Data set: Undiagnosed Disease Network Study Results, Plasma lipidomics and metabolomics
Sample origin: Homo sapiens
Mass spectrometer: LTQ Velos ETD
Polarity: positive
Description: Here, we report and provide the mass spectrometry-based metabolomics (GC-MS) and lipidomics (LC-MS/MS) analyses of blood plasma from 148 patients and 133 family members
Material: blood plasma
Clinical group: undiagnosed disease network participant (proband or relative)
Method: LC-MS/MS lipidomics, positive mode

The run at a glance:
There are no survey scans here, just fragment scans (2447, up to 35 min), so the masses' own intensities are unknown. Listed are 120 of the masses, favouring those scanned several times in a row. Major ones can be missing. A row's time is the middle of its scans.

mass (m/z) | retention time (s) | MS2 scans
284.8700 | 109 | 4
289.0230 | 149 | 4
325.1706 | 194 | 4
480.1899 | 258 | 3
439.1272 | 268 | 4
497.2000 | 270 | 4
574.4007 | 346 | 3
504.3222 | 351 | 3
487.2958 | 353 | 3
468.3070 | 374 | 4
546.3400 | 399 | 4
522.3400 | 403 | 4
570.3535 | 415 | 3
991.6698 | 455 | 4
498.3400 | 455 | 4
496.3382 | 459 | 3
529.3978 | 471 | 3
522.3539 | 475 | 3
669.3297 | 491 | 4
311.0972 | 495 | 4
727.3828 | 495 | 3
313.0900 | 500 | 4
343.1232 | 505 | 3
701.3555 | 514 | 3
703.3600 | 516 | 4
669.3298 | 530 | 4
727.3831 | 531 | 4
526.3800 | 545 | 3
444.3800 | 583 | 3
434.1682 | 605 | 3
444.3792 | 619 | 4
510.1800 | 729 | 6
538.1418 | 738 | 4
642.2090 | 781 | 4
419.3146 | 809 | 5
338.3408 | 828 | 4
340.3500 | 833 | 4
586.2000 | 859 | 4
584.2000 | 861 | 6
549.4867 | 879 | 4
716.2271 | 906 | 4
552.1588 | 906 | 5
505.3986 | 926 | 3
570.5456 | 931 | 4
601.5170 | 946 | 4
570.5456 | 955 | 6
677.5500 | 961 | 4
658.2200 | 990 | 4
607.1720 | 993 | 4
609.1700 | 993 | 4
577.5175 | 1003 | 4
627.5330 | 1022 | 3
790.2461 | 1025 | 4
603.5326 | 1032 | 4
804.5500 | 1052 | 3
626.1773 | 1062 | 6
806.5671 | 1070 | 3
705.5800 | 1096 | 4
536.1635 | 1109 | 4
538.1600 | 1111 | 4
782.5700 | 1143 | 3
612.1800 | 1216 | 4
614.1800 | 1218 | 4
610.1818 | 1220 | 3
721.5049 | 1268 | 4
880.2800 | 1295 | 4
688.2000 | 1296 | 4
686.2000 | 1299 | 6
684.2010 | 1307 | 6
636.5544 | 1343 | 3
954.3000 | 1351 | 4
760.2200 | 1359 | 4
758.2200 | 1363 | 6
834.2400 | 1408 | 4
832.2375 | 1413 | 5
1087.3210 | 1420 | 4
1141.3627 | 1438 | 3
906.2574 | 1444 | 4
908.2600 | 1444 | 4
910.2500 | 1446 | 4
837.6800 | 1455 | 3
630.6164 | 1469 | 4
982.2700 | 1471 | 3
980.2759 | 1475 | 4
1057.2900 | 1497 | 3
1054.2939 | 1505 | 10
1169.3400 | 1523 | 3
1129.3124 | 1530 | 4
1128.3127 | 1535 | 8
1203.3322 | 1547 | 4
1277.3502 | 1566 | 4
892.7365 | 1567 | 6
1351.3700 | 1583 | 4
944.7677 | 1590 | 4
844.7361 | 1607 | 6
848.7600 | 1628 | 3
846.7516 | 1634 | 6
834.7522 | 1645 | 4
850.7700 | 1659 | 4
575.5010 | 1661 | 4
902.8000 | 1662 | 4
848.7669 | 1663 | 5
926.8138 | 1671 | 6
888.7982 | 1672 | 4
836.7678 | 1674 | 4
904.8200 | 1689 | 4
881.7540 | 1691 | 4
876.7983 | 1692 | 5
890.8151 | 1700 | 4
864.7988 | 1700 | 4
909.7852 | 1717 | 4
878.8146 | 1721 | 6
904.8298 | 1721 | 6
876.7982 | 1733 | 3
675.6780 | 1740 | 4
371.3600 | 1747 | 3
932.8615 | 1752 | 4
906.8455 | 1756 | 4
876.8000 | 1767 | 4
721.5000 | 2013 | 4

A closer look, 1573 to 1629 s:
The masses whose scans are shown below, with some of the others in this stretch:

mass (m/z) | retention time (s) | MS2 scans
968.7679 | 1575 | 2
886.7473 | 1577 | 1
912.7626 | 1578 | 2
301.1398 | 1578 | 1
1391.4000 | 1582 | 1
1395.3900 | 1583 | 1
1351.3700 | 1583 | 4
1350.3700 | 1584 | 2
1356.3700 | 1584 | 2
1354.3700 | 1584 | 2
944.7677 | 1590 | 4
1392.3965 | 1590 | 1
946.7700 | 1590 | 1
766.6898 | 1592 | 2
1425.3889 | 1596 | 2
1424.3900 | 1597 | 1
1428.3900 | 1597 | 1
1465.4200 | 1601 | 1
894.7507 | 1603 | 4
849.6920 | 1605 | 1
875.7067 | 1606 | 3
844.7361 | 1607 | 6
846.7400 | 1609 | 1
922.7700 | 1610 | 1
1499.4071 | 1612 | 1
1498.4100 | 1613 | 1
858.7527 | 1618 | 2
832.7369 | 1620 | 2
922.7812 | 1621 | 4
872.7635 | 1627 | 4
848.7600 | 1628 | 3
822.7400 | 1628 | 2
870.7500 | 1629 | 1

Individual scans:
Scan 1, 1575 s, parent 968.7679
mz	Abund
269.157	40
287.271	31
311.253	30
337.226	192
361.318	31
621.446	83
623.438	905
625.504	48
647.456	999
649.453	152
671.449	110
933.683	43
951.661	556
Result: Best ion formula, uncertain: C63H102NO6+.

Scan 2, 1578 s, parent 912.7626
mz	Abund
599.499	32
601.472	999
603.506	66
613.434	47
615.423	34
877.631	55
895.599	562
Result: Best ion formula, uncertain: C57H102NO7+. A better scan would help confirm this.

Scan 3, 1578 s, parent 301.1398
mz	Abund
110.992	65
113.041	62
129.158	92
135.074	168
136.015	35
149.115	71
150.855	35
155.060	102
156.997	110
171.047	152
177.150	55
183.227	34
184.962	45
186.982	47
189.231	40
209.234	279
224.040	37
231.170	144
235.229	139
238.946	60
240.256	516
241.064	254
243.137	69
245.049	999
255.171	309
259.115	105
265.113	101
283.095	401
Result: Best ion formula, uncertain: C16H22NaO4+.

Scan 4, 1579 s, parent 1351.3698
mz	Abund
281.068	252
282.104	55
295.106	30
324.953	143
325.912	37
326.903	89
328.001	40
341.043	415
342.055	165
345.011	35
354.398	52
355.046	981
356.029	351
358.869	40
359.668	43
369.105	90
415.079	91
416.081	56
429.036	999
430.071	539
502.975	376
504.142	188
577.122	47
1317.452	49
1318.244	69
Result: Likely siloxane background ion. A better scan would help confirm this. (p = 0.93)

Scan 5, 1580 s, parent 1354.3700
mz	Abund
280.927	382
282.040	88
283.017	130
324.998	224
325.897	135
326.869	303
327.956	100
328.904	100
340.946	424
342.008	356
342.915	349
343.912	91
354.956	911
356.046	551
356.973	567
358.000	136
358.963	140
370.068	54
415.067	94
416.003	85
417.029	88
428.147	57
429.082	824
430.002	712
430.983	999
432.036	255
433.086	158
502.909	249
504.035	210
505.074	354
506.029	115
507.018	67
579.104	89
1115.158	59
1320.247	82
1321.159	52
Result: Likely siloxane background ion. A better scan would help confirm this. (p = 0.93)

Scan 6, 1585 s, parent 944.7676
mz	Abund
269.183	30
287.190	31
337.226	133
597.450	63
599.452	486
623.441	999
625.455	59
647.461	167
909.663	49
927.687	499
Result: Best ion formula, uncertain: C61H102NO6+. A better scan would help confirm this. Some main peaks are unassigned, so the spectrum may be mixed.

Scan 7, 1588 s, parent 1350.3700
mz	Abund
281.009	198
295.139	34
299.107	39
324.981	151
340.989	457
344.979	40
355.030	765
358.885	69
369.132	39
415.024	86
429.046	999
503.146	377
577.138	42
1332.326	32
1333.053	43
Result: Likely siloxane background ion. A better scan would help confirm this. (p = 0.93)

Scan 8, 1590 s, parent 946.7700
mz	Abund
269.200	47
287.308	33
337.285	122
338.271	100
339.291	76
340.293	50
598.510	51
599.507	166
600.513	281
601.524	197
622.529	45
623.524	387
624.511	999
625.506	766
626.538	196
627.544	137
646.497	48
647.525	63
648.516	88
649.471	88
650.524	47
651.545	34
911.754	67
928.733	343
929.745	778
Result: Best ion formula, uncertain: C61H102NO6+. What was isolated is the M+2 isotope of that ion. (p = 0.50)

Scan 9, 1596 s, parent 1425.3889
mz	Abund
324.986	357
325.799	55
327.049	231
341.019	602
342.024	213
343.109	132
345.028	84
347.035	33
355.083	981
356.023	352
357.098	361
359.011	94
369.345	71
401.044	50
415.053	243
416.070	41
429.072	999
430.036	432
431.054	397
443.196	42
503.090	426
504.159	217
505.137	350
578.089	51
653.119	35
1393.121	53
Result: Likely siloxane background ion. A better scan would help confirm this. (p = 0.93)

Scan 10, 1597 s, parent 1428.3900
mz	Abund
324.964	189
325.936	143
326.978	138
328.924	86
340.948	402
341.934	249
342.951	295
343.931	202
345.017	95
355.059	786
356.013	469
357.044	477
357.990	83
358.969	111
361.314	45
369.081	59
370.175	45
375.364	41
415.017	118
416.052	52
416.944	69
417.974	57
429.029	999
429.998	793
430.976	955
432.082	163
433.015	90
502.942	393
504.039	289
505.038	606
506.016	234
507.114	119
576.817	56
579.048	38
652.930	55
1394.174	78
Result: Likely siloxane background ion. A better scan would help confirm this. (p = 0.93)

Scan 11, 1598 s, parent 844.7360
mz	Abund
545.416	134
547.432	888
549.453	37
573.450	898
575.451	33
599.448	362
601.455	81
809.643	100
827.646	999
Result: Ion formula C53H98NO6+; adduct and structure open. A better scan would help confirm this.

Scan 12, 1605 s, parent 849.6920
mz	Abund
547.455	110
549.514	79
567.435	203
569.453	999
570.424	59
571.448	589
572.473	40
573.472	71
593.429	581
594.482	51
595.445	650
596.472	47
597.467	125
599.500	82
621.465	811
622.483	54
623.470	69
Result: Ion formula C53H94NaO6+; adduct and structure open. A better scan would help confirm this.

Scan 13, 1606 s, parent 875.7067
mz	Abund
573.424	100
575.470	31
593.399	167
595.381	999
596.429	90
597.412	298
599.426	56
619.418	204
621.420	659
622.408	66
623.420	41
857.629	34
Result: Ion formula C55H96NaO6+; adduct and structure open. A better scan would help confirm this. Some main peaks are unassigned, so the spectrum may be mixed.

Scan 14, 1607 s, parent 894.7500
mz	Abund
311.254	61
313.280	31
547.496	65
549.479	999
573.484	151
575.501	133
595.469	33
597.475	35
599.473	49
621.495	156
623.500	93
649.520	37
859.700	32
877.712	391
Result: Ion formula C57H100NO6+; adduct and structure open.

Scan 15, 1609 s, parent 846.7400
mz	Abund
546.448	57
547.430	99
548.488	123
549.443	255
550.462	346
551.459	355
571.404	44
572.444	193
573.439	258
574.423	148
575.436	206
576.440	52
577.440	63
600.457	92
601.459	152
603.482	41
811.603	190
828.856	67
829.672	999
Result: Best ion formula, uncertain: C53H98NO6+. What was isolated is the M+2 isotope of that ion.

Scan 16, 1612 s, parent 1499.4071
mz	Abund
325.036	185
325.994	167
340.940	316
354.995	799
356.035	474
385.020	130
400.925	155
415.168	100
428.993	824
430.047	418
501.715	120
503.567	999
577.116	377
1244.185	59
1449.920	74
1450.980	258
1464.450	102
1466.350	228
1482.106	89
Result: Likely siloxane background ion. A better scan would help confirm this. (p = 0.93)

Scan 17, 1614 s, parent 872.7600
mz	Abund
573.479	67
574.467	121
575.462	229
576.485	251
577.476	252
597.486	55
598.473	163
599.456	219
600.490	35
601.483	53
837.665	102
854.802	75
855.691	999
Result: Ion formula C55H100NO6+; adduct and structure open. What was isolated is the M+2 isotope of that ion.

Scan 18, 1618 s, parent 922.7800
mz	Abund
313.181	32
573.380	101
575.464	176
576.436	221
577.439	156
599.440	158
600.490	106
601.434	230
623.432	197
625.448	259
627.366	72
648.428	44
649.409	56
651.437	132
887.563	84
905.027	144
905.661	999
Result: Ion formula C59H104NO6+; adduct and structure open. A better scan would help confirm this. Some main peaks are unassigned, so the spectrum may be mixed.

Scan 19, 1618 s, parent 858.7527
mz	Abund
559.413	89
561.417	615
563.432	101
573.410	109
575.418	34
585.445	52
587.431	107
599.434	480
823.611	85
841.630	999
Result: Ion formula C54H100NO6+; adduct and structure open. A better scan would help confirm this. Some main peaks are unassigned, so the spectrum may be mixed.

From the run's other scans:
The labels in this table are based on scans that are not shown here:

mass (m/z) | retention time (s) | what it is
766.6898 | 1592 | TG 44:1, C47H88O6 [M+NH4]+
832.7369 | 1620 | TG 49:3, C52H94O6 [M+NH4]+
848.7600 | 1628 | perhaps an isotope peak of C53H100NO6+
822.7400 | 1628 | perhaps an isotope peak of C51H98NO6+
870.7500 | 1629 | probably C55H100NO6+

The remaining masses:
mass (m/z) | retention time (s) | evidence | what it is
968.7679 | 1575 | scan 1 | tentatively C63H102NO6+
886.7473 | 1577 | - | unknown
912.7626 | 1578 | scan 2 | tentatively C57H102NO7+
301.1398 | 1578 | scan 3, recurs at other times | tentatively C16H22NaO4+ (perhaps background, or a peak's tail)
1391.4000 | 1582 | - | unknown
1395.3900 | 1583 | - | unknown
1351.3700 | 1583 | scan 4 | probably a siloxane background ion
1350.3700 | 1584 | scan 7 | probably a siloxane background ion
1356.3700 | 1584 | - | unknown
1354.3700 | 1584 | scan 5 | probably a siloxane background ion
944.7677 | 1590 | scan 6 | tentatively C61H102NO6+ (the spectrum may be mixed)
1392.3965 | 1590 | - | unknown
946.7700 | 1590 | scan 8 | perhaps an isotope peak of C61H102NO6+
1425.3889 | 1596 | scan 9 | probably a siloxane background ion
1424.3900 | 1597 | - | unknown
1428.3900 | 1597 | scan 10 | probably a siloxane background ion
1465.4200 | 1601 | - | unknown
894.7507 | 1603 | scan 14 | probably C57H100NO6+
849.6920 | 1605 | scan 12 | probably C53H94NaO6+
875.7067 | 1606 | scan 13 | probably C55H96NaO6+ (the spectrum may be mixed)
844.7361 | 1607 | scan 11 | probably C53H98NO6+
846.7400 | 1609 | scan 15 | perhaps an isotope peak of C53H98NO6+
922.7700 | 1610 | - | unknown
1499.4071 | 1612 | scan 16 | probably a siloxane background ion
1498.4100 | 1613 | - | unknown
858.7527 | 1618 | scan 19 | probably C54H100NO6+ (the spectrum may be mixed)
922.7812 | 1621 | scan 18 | probably C59H104NO6+ (the spectrum may be mixed)
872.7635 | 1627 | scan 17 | perhaps an isotope peak of C55H100NO6+